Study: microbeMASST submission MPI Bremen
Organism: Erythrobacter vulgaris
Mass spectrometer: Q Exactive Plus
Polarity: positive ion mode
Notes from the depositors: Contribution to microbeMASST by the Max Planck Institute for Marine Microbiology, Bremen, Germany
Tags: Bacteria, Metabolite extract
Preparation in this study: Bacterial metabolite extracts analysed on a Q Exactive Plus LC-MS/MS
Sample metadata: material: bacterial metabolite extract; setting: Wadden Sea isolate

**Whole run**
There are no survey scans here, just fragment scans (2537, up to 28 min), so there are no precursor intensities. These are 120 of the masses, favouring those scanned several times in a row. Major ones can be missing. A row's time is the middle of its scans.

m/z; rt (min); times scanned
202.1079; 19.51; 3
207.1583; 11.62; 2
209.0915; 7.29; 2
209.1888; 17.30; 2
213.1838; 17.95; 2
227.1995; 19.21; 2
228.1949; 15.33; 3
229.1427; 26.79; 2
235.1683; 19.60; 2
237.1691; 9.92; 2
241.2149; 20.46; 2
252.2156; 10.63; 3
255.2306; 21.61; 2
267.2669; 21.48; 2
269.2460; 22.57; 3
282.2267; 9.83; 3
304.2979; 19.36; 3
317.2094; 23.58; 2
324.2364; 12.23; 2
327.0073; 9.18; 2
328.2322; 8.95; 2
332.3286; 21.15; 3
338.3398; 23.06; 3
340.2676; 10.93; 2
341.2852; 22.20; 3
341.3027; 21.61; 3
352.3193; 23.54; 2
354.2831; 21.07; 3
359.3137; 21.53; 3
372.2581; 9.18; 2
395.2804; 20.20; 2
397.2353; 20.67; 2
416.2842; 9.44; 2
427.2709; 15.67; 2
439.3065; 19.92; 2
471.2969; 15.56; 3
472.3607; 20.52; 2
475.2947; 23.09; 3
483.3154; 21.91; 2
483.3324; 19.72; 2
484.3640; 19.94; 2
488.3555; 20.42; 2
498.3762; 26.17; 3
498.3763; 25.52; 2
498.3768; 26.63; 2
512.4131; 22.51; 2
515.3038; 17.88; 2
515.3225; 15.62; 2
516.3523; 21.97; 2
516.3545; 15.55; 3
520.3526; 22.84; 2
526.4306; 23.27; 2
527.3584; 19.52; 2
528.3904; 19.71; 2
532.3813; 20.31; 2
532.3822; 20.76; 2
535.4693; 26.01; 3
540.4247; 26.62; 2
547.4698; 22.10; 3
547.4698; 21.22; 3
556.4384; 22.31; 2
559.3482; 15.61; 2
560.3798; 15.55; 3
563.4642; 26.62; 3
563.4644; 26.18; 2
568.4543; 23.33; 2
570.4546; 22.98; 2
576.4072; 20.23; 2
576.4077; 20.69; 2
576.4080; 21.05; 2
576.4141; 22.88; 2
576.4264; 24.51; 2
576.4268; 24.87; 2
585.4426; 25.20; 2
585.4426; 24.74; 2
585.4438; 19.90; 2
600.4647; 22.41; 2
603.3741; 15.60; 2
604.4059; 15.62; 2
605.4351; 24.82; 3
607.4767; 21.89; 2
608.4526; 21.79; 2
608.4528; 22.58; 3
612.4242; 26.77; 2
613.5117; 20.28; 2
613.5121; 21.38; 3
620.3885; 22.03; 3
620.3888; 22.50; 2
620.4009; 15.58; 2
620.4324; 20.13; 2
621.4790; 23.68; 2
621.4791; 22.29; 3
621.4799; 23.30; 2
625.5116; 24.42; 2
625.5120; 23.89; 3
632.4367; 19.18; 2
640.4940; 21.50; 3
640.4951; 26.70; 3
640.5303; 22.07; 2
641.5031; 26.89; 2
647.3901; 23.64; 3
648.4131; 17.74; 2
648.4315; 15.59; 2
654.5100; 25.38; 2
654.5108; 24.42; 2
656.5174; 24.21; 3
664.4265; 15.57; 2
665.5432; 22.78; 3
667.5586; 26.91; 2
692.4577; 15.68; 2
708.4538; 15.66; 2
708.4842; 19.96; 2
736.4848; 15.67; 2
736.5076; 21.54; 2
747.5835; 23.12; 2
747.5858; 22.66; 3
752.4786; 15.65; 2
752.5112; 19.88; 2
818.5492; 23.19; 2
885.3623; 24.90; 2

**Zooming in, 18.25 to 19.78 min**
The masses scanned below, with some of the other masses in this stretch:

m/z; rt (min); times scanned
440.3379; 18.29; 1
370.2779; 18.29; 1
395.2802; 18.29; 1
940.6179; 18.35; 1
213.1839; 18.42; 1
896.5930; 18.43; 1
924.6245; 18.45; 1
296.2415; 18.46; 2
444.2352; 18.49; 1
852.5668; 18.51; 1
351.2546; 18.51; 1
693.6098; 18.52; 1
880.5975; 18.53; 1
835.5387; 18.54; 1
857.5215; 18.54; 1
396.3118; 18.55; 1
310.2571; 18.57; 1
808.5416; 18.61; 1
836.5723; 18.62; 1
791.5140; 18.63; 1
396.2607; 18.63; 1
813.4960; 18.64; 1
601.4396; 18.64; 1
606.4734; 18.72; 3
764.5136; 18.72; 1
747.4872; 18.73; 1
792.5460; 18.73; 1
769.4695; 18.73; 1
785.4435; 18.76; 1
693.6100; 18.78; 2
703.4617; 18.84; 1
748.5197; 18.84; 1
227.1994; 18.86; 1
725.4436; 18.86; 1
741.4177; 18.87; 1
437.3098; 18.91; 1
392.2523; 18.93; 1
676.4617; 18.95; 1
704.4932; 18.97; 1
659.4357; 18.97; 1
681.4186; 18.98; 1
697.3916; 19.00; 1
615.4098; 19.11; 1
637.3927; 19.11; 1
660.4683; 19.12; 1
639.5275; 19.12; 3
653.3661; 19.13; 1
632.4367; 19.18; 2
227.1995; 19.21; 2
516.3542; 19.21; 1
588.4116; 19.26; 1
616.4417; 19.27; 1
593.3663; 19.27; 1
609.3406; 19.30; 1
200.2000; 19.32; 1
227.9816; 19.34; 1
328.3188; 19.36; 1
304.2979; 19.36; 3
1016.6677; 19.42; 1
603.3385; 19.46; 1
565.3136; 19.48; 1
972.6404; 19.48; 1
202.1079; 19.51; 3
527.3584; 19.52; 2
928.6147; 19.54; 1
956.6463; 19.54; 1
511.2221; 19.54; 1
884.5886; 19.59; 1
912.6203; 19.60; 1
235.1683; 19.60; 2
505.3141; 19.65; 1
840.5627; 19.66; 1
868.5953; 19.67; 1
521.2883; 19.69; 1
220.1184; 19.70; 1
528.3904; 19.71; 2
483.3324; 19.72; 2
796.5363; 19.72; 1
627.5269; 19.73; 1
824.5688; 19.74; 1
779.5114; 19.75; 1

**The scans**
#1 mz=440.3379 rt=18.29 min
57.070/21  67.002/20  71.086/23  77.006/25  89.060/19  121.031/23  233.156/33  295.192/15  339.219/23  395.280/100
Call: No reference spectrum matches. No confident formula. Mass differences fit C2H7N to 395.280. By mass alone: 89.060 C4H9O2+, 71.086 C5H11+, 57.070 C4H9+.

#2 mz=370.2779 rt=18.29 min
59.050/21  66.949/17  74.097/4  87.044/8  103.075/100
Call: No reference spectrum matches. No confident formula. By mass alone: 103.075 C5H11O2+, 87.044 C4H7O2+, 59.050 C3H7O+.

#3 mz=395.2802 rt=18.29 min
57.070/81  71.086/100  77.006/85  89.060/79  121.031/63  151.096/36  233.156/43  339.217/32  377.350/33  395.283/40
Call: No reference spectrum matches. Formula candidates: C20H43O5S+, score 0.15. By mass alone: 89.060 C4H9O2+, 71.086 C5H11+, 57.070 C4H9+.

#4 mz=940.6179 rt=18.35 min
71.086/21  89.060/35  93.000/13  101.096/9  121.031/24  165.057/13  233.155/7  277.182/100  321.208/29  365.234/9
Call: Assigned product ions: 321.208 C16H33O4S+, 89.060 C4H9O2+. Tentative composition C44H94NO17S+. (p = 0.60)

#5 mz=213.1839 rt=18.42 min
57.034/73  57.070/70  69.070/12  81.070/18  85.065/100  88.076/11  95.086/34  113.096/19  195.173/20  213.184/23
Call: Fragments: 85.065 C5H9O+, 57.070 C4H9+, 57.034 C3H5O+. Ion C13H25O2+, likely [M+H]+ of C13H24O2; structure open. (p = 0.89).
Ranked candidates for C13H24O2 [M+H]+:
- CCCCC(=O)CCCCCCC(C)=O (in silico) 7%
- not listed 93%

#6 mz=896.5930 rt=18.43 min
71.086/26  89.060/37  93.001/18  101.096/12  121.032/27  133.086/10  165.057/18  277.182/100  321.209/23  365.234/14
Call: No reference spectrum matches. No confident formula. By mass alone: 133.086 C6H13O3+, 101.096 C6H13O+, 89.060 C4H9O2+, 71.086 C5H11+.

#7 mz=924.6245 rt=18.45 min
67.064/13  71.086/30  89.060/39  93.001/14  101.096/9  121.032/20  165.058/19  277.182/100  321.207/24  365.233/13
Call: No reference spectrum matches. No confident formula. By mass alone: 101.096 C6H13O+, 89.060 C4H9O2+, 71.086 C5H11+.

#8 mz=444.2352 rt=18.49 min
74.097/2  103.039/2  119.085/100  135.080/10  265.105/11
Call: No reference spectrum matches. No confident formula. By mass alone: 119.085 C9H11+.

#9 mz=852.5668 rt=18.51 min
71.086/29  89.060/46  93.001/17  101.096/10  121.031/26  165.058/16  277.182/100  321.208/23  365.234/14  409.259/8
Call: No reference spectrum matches. No confident formula. By mass alone: 101.096 C6H13O+, 89.060 C4H9O2+, 71.086 C5H11+.

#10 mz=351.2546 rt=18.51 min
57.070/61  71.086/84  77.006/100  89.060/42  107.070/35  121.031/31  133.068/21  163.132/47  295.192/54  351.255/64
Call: Peaks explained: 77.006 C2H5OS+, 71.086 C5H11+. Tentative composition C18H39O4S+. (p = 0.58)

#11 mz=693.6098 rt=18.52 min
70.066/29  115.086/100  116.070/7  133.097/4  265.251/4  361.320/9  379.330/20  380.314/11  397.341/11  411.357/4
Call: Ion C42H81N2O5+, likely [M+H]+ of C42H80N2O5; structure open. (p = 0.98). Class: Carboxylic acids and derivatives.
Ranked candidates for C42H80N2O5 [M+H]+:
- CCCCCCCCCCCCCCCC(CC(=O)NC(CCCN)C(=O)O)OC(=O)CCCCCCCCCC1CC1CCCCCC 24%
- CCCCCCCCCC=CCCCCCCCC(=O)OC(CCCCCCCCC)CCCCCCCC(=O)NC(CCCN)C(=O)O 3%
- CCCCCCCCC=CCCCCCCCCC(=O)OC(CCCCCCCCCCCCCCC)CC(=O)NC(CCCN)C(=O)O (in silico) 3%
- not listed 70%

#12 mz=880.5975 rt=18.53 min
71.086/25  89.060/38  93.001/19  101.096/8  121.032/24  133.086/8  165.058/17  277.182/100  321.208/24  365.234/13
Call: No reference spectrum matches. No confident formula. By mass alone: 133.086 C6H13O3+, 101.096 C6H13O+, 89.060 C4H9O2+, 71.086 C5H11+.

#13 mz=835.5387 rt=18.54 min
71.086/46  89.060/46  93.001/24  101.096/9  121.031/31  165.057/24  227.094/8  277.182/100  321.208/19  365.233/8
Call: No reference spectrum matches. No confident formula. By mass alone: 101.096 C6H13O+, 89.060 C4H9O2+, 71.086 C5H11+.

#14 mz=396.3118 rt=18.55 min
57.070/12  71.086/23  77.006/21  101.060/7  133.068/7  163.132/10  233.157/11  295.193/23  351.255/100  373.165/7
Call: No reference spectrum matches. No confident formula. Mass differences fit C2H7N to 351.255. By mass alone: 163.132 C8H19O3+, 101.060 C5H9O2+, 71.086 C5H11+, 57.070 C4H9+.

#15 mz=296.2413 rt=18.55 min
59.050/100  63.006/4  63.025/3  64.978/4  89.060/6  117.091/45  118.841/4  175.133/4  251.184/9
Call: Fragments: 117.091 C6H13O2+, 89.060 C4H9O2+, 59.050 C3H7O+. Ion C14H34NO5+, likely [M+NH4]+ of C14H30O5; structure open. (p = 0.71).
Ranked candidates for C14H30O5 [M+NH4]+:
- CCOCC(C)OCC(C)OCC(C)OCC(C)O 27%
- 2-[2-[2-(2-ethoxypropoxy)propoxy]propoxy]propan-1-ol, CCOC(C)COC(C)COC(C)COC(C)CO 8%
- CCOCCCOCCCOCCCOCCCO (in silico) 3%
- not listed 62%

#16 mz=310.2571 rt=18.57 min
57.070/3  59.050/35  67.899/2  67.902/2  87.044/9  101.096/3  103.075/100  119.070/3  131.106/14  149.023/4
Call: Fragments: 131.106 C7H15O2+, 103.075 C5H11O2+, 87.044 C4H7O2+, 59.050 C3H7O+. Ion C15H36NO5+, likely [M+NH4]+ of C15H32O5; structure open. (p = 0.96). Class: Organooxygen compounds.
Ranked candidates for C15H32O5 [M+NH4]+:
- CCCCOCCOCCOCOCCOCCCC (in silico) 19%
- not listed 81%

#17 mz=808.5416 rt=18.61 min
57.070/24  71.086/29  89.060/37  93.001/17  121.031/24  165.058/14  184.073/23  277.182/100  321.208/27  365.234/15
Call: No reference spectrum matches. No confident formula. By mass alone: 89.060 C4H9O2+, 71.086 C5H11+, 57.070 C4H9+.

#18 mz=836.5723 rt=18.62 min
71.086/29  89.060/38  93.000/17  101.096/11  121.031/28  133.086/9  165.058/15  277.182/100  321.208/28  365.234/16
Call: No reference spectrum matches. No confident formula. By mass alone: 133.086 C6H13O3+, 101.096 C6H13O+, 89.060 C4H9O2+, 71.086 C5H11+.

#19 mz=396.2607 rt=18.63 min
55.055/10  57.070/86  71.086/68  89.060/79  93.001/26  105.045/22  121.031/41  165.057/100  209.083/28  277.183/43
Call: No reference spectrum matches. No confident formula. By mass alone: 89.060 C4H9O2+, 71.086 C5H11+, 55.055 C4H7+.

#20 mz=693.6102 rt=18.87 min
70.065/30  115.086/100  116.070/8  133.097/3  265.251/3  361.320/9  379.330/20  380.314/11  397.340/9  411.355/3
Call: Fragments: 115.086 C5H11N2O+, 70.065 C4H8N+. Ion C42H81N2O5+, likely [M+H]+ of C42H80N2O5; structure open. (p = 0.98). Class: Carboxylic acids and derivatives.
Ranked candidates for C42H80N2O5 [M+H]+:
- CCCCCCCCCCCCCCCC(CC(=O)NC(CCCN)C(=O)O)OC(=O)CCCCCCCCCC1CC1CCCCCC 24%
- CCCCCCCCCC=CCCCCCCCC(=O)OC(CCCCCCCCC)CCCCCCCC(=O)NC(CCCN)C(=O)O 3%
- CCCCCCCCC=CCCCCCCCCC(=O)OC(CCCCCCCCCCCCCCC)CC(=O)NC(CCCN)C(=O)O (in silico) 3%
- not listed 70%

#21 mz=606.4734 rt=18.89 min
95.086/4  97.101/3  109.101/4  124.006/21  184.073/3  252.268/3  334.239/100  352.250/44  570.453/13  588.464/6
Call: Fragments: 352.250 C17H38NO4S+, 334.239 C17H36NO3S+. Ion C33H68NO6S+, likely [M+H]+ of C33H67NO6S; structure open. (p = 0.86). Class: Fatty Acyls.
Ranked candidates for C33H67NO6S [M+H]+:
- CC(C)CCCCCCCCCCCC(O)C(=O)NC(CS(=O)(=O)O)C(O)CCCCCCCCCCCC(C)C (in silico) 7%
- CCCCCCCCCCCCCCC(O)C(=O)NC(CS(=O)(=O)O)C(O)CCCCCCCCCCCCCC 4%
- not listed 89%

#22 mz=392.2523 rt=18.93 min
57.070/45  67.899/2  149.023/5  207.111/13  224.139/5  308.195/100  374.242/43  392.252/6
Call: Fragment formulas: 374.242 C21H32N3O3+, 308.195 C16H26N3O3+, 57.070 C4H9+. Tentative composition C21H34N3O4+. (p = 0.75)

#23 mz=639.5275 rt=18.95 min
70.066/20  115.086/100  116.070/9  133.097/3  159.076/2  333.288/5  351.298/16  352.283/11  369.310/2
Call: Fragment formulas: 352.283 C21H38NO3+, 115.086 C5H11N2O+, 70.066 C4H8N+. Ion C37H71N2O6+, likely [M+H]+ of C37H70N2O6; structure open. (p = 0.91) Class: Carboxylic acids and derivatives.

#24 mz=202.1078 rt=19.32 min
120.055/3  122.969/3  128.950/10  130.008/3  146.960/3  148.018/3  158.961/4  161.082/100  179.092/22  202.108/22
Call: Ion formula C10H12N5+; adduct and structure open. (p = 0.99)

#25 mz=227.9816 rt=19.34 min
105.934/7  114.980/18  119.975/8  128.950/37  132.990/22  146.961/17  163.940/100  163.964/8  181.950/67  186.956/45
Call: Reads as inorganic or metal-containing ion. (p = 0.80)

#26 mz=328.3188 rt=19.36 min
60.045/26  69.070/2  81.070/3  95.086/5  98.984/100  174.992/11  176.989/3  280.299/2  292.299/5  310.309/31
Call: Assigned ions: 310.309 C20H40NO+, 292.299 C20H38N+, 60.045 C2H6NO+. Ion C20H42NO2+, likely [M+H]+ of C20H41NO2; structure open. Much of the strong signal is not assigned to this ion.

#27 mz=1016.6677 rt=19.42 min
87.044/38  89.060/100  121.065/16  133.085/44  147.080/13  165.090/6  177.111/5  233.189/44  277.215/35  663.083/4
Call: Fragments: 233.189 C16H25O+, 89.060 C4H9O2+. Ion C50H98NO19+, likely [M+NH4]+ of C50H94O19; structure open. (p = 0.88).
Ranked candidates for C50H94O19 [M+NH4]+:
- CC(C)(C)CC(C)(C)c1ccc(OCCOCCOCCOCCOCCOCCOCCOCCOCCOCCOCCOCCOCCOCCOCCOCCOCCOCCO)cc1 48%
- CCCCCCCCc1ccc(OCCOCCOCCOCCOCCOCCOCCOCCOCCOCCOCCOCCOCCOCCOCCOCCOCCOCCO)cc1 21%
- not listed 31%

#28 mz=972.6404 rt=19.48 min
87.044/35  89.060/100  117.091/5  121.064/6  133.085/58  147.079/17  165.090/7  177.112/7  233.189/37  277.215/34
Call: Peaks explained: 233.189 C16H25O+, 133.085 C6H13O3+, 89.060 C4H9O2+, 87.044 C4H7O2+. Tentative composition C48H94NO18+. (p = 0.71).
Ranked candidates for C48H90O18 [M+NH4]+:
- CC(C)(C)CC(C)(C)c1ccc(OCCOCCOCCOCCOCCOCCOCCOCCOCCOCCOCCOCCOCCOCCOCCOCCOCCO)cc1 41%
- CCCCCCCCc1ccc(OCCOCCOCCOCCOCCOCCOCCOCCOCCOCCOCCOCCOCCOCCOCCOCCOCCO)cc1 9%
- not listed 50%

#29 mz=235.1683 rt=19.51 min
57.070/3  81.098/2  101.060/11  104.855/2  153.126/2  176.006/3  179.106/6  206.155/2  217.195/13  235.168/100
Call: Ion C15H23O2+, likely [M+H]+ of C15H22O2; structure open. A better scan would help confirm this. (p = 0.82)

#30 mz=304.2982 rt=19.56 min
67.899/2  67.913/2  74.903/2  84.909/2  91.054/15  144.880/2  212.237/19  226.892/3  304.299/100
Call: Assigned ions: 212.237 C14H30N+, 91.054 C7H7+. Ion formula C21H38N+; adduct and structure open. (p = 1.00) Class: Benzene and substituted derivatives.

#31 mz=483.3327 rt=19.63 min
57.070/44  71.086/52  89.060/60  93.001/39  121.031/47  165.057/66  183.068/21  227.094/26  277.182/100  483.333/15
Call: Ion formula C24H51O7S+; adduct and structure open. This ion alone may not settle the call. (p = 0.92)

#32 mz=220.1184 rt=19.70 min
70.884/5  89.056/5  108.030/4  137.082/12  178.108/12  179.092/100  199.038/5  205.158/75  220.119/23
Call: Fragments: 179.092 C8H11N4O+, 178.108 C8H12N5+, 137.082 C6H9N4+. Tentative composition C10H14N5O+. (p = 0.64)

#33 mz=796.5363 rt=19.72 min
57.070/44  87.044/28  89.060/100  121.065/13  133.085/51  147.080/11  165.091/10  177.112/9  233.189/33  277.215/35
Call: Assigned product ions: 277.215 C18H29O2+, 133.085 C6H13O3+, 89.060 C4H9O2+, 57.070 C4H9+. Ion C40H78NO14+, likely [M+NH4]+ of C40H74O14; structure open. (p = 0.97). Class: Benzene and substituted derivatives.
Ranked candidates for C40H74O14 [M+NH4]+:
- Triton X-100.13, CC(C)(C)CC(C)(C)c1ccc(OCCOCCOCCOCCOCCOCCOCCOCCOCCOCCOCCOCCOCCO)cc1 48%
- CCCCCCCCc1ccc(OCCOCCOCCOCCOCCOCCOCCOCCOCCOCCOCCOCCOCCO)cc1 15%
- not listed 37%

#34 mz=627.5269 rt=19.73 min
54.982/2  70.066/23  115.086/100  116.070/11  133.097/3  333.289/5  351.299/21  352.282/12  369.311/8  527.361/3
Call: Assigned product ions: 351.299 C21H39N2O2+, 115.086 C5H11N2O+, 70.066 C4H8N+. Ion C36H71N2O6+, likely [M+H]+ of C36H70N2O6; structure open. (p = 0.92) Class: Carboxylic acids and derivatives.

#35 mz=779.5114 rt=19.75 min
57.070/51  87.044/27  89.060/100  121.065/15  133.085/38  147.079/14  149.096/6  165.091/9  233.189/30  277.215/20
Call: Elutes with scan 33, and together they fit one molecule, C40H74O14, as [M+NH4]+ there and [M+H]+ here. Peaks explained: 233.189 C16H25O+, 133.085 C6H13O3+, 89.060 C4H9O2+, 57.070 C4H9+. Tentatively Triton X-100.13, CC(C)(C)CC(C)(C)c1ccc(OCCOCCOCCOCCOCCOCCOCCOCCOCCOCCOCCOCCOCCO)cc1 (C40H74O14, [M+H]+). (p = 0.54). Class: Benzene and substituted derivatives.
Ranked candidates for C40H74O14 [M+H]+:
- Triton X-100.13, CC(C)(C)CC(C)(C)c1ccc(OCCOCCOCCOCCOCCOCCOCCOCCOCCOCCOCCOCCOCCO)cc1 54%
- CCCCCCCCc1ccc(OCCOCCOCCOCCOCCOCCOCCOCCOCCOCCOCCOCCOCCO)cc1 5%
- not listed 41%

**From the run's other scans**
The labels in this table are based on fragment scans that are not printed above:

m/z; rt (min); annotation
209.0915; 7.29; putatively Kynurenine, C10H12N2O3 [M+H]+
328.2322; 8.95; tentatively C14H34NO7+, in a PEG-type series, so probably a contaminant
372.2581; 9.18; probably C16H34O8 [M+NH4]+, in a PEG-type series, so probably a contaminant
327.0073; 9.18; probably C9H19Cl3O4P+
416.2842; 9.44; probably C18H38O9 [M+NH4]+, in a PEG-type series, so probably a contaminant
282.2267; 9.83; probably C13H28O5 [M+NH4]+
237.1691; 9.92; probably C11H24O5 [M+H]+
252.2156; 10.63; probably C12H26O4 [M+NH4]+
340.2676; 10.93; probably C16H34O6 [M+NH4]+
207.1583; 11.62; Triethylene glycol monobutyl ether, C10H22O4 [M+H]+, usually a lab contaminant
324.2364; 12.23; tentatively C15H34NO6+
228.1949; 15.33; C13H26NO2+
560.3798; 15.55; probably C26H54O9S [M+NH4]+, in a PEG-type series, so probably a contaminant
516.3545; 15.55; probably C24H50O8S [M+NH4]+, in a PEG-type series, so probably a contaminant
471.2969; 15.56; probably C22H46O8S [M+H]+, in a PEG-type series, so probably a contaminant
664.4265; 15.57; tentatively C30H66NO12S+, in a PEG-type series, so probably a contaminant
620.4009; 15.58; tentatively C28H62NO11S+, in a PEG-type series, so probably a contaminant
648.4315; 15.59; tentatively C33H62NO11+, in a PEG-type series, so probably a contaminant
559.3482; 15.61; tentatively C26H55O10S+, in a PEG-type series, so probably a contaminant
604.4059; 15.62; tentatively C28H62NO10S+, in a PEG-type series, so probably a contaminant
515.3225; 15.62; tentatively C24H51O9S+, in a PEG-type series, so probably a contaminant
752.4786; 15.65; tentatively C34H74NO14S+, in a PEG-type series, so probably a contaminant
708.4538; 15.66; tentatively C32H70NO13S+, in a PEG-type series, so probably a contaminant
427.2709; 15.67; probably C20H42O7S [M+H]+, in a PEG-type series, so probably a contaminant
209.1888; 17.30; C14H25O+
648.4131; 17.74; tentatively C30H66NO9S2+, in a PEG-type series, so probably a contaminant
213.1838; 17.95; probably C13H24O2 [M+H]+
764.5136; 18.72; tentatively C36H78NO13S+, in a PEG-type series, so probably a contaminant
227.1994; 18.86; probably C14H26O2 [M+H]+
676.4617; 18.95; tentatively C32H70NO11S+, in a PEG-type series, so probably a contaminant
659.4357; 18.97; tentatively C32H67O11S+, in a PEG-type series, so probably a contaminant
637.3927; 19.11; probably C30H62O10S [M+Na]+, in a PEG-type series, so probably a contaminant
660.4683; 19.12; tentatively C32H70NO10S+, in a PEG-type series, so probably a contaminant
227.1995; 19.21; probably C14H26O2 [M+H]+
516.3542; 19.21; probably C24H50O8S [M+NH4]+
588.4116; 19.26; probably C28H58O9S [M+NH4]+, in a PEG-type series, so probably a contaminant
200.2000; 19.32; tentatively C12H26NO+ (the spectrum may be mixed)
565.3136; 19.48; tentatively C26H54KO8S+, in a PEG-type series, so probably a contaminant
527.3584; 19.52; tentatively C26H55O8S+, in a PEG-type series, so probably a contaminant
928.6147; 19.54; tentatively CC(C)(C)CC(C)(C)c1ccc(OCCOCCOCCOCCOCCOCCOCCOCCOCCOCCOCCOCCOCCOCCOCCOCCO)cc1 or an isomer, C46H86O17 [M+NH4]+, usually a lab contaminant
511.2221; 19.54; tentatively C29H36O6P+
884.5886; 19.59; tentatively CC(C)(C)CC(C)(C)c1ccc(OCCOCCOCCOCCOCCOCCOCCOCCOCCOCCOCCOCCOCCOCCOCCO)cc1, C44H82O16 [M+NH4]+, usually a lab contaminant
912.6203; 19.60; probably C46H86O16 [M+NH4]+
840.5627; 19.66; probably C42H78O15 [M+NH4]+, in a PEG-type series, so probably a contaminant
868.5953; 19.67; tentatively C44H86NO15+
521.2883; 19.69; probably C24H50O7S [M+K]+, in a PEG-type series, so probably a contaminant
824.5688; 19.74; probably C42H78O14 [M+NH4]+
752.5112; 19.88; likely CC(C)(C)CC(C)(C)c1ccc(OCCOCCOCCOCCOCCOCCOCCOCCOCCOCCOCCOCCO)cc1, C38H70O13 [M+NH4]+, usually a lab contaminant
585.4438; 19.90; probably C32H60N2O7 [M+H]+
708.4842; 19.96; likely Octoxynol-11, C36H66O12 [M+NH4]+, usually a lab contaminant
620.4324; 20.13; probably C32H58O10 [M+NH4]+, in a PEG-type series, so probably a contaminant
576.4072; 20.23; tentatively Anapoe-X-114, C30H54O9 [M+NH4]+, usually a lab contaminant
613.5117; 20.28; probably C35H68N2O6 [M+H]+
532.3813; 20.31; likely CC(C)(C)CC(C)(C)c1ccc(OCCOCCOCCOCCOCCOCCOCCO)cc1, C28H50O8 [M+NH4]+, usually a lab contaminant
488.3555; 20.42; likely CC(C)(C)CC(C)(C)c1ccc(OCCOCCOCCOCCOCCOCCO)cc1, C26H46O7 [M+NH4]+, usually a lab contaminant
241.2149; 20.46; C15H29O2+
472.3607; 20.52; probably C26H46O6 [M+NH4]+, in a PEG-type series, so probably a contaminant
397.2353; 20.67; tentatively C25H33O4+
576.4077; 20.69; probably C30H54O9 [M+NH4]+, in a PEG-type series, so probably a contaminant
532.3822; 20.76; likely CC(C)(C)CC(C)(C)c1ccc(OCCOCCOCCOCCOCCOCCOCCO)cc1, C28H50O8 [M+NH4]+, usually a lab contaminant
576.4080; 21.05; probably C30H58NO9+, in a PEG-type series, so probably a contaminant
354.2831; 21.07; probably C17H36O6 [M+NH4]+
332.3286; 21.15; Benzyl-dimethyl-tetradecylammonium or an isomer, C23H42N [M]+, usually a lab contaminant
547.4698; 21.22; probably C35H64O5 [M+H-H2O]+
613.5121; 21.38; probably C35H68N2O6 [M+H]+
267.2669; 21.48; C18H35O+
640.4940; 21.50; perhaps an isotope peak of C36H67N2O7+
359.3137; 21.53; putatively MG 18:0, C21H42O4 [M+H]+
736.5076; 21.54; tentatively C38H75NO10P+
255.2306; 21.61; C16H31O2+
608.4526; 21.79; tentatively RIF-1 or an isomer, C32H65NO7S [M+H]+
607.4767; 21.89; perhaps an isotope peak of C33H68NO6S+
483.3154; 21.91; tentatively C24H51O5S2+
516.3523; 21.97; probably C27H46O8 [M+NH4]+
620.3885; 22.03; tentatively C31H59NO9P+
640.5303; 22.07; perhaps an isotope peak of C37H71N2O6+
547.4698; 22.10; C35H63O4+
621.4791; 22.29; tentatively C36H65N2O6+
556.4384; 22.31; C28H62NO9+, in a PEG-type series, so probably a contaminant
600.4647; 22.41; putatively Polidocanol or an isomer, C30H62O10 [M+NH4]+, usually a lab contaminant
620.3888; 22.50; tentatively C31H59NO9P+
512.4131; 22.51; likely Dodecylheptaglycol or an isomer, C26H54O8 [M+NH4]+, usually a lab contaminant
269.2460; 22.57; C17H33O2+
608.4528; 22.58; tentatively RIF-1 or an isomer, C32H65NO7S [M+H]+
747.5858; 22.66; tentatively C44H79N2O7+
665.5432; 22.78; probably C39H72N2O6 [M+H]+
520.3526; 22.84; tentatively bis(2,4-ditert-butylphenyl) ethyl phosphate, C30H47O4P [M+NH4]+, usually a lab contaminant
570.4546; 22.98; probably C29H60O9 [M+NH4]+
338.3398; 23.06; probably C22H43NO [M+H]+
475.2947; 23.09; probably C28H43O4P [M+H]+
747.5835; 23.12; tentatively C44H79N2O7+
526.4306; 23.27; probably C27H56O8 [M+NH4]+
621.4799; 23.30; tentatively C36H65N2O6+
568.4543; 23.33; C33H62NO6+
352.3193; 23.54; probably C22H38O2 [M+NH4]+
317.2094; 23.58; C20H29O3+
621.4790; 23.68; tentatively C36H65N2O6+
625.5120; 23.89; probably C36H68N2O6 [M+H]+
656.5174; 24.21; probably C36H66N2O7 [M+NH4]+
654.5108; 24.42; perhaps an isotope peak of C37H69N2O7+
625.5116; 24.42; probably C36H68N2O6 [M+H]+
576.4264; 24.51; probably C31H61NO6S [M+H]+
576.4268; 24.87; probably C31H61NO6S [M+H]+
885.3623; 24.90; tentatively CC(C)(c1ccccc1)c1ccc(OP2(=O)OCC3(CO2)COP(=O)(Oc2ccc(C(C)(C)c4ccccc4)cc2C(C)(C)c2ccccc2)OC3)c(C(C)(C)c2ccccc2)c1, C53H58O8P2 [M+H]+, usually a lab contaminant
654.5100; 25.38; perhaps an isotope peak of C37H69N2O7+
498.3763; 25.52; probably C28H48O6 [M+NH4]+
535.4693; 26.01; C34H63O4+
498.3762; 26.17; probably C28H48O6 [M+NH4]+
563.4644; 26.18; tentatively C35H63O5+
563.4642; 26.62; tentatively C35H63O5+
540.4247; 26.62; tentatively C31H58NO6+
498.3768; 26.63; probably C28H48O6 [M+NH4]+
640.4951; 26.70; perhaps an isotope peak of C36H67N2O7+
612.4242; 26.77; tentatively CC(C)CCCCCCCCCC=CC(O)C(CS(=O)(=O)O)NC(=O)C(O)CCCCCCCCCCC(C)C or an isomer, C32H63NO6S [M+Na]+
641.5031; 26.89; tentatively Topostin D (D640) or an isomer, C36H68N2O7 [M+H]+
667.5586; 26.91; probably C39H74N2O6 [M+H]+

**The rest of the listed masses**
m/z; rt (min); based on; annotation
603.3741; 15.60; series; likely a PEG-type polymer or detergent, one of a series with steps of C2H4O
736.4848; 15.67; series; likely a PEG-type polymer or detergent, one of a series with steps of C2H4O
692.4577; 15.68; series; likely a PEG-type polymer or detergent, one of a series with steps of C2H4O
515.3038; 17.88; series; likely a PEG-type polymer or detergent, one of a series with steps of C2H4O
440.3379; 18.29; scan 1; no label
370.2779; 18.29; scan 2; no label
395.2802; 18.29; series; likely a PEG-type polymer or detergent, one of a series with steps of C2H4O
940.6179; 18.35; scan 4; tentatively C44H94NO17S+, in a PEG-type series, so probably a contaminant
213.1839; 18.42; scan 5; probably C13H24O2 [M+H]+
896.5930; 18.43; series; likely a PEG-type polymer or detergent, one of a series with steps of C2H4O
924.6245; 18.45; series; likely a PEG-type polymer or detergent, one of a series with steps of C2H4O
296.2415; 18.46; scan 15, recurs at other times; probably C14H30O5 [M+NH4]+ (perhaps background, or a peak's tail)
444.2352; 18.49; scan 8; no label
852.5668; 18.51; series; likely a PEG-type polymer or detergent, one of a series with steps of C2H4O
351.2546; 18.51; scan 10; tentatively C18H39O4S+, in a PEG-type series, so probably a contaminant
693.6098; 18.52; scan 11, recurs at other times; probably C42H80N2O5 [M+H]+ (perhaps background, or a peak's tail)
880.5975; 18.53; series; likely a PEG-type polymer or detergent, one of a series with steps of C2H4O
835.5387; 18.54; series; likely a PEG-type polymer or detergent, one of a series with steps of C2H4O
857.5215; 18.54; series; likely a PEG-type polymer or detergent, one of a series with steps of C2H4O
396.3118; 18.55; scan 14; no label
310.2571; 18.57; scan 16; probably C15H32O5 [M+NH4]+
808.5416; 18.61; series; likely a PEG-type polymer or detergent, one of a series with steps of C2H4O
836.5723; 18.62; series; likely a PEG-type polymer or detergent, one of a series with steps of C2H4O
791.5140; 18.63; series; likely a PEG-type polymer or detergent, one of a series with steps of C2H4O
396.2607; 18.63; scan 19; no label
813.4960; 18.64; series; likely a PEG-type polymer or detergent, one of a series with steps of C2H4O
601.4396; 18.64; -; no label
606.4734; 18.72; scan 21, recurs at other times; probably C33H67NO6S [M+H]+ (perhaps background, or a peak's tail)
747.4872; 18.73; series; likely a PEG-type polymer or detergent, one of a series with steps of C2H4O
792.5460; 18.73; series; likely a PEG-type polymer or detergent, one of a series with steps of C2H4O
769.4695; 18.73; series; likely a PEG-type polymer or detergent, one of a series with steps of C2H4O
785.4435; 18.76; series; likely a PEG-type polymer or detergent, one of a series with steps of C2H4O
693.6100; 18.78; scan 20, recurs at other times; probably C42H80N2O5 [M+H]+ (perhaps background, or a peak's tail)
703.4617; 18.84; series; likely a PEG-type polymer or detergent, one of a series with steps of C2H4O
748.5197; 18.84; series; likely a PEG-type polymer or detergent, one of a series with steps of C2H4O
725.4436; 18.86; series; likely a PEG-type polymer or detergent, one of a series with steps of C2H4O
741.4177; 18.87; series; likely a PEG-type polymer or detergent, one of a series with steps of C2H4O
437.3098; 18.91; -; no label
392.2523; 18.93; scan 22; tentatively C21H34N3O4+
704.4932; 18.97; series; likely a PEG-type polymer or detergent, one of a series with steps of C2H4O
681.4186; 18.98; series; likely a PEG-type polymer or detergent, one of a series with steps of C2H4O
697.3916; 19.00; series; likely a PEG-type polymer or detergent, one of a series with steps of C2H4O
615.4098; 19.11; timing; probably [M+H]+ of the molecule that gives 637.3927 (C30H62O10S), in a PEG-type series, so probably a contaminant
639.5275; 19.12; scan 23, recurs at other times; probably C37H70N2O6 [M+H]+ (perhaps background, or a peak's tail)
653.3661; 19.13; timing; probably [M+K]+ of the molecule that gives 637.3927 (C30H62O10S), in a PEG-type series, so probably a contaminant
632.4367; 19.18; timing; probably [M+NH4]+ of the molecule that gives 637.3927 (C30H62O10S), in a PEG-type series, so probably a contaminant
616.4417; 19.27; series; likely a PEG-type polymer or detergent, one of a series with steps of C2H4O
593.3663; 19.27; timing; probably [M+Na]+ of the molecule that gives 588.4116 (C28H58O9S), in a PEG-type series, so probably a contaminant
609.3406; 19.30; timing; probably [M+K]+ of the molecule that gives 588.4116 (C28H58O9S), in a PEG-type series, so probably a contaminant
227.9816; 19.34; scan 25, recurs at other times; probably an inorganic or metal-containing ion (perhaps background, or a peak's tail)
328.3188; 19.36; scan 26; probably C20H41NO2 [M+H]+ (the spectrum may be mixed)
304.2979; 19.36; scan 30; C21H38N+
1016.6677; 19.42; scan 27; probably C50H94O19 [M+NH4]+, in a PEG-type series, so probably a contaminant
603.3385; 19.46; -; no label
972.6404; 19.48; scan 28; tentatively C48H94NO18+, in a PEG-type series, so probably a contaminant
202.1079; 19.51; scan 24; C10H12N5+
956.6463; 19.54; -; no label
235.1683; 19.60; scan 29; probably C15H22O2 [M+H]+
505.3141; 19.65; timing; probably [M+Na]+ of the molecule that gives 521.2883 (C24H50O7S), in a PEG-type series, so probably a contaminant
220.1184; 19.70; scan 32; tentatively C10H14N5O+
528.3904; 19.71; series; likely a PEG-type polymer or detergent, one of a series with steps of C2H4O
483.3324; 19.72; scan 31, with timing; probably [M+H]+ of the molecule that gives 521.2883 (C24H50O7S), in a PEG-type series, so probably a contaminant
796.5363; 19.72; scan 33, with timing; probably [M+NH4]+ of the molecule that gives 779.5114 (tentatively Triton X-100.13), usually a lab contaminant
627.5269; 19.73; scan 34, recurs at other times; probably C36H70N2O6 [M+H]+ (perhaps background, or a peak's tail)
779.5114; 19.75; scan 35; tentatively Triton X-100.13, C40H74O14 [M+H]+, usually a lab contaminant
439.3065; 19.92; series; likely a PEG-type polymer or detergent, one of a series with steps of C2H4O
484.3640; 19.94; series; likely a PEG-type polymer or detergent, one of a series with steps of C2H4O
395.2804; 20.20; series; likely a PEG-type polymer or detergent, one of a series with steps of C2H4O
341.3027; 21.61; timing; probably [M+H-H2O]+ of the molecule that gives 359.3137 (putatively MG 18:0)
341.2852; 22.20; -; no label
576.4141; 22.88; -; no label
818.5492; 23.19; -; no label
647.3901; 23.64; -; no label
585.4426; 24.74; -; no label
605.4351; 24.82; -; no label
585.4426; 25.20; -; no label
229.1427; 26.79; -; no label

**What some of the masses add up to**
- At 19.11 min, 4 masses probably come from one molecule, C30H62O10S, in a PEG-type series, so probably a contaminant: 637.3927 [M+Na]+, 615.4098 [M+H]+, 632.4367 [M+NH4]+ and 653.3661 [M+K]+.
- At 19.26 min, 3 masses probably come from one molecule, C28H58O9S, in a PEG-type series, so probably a contaminant: 588.4116 [M+NH4]+, 593.3663 [M+Na]+ and 609.3406 [M+K]+.
- At 19.69 min, 3 masses probably come from one molecule, C24H50O7S, in a PEG-type series, so probably a contaminant: 521.2883 [M+K]+, 483.3324 [M+H]+ and 505.3141 [M+Na]+.
- At 19.75 min, 2 masses probably come from one molecule, tentatively Triton X-100.13 (C40H74O14), usually a lab contaminant: 779.5114 [M+H]+ and 796.5363 [M+NH4]+.
- At 21.53 min, 2 masses probably come from one molecule, putatively MG 18:0 (C21H42O4): 359.3137 [M+H]+ and 341.3027 [M+H-H2O]+.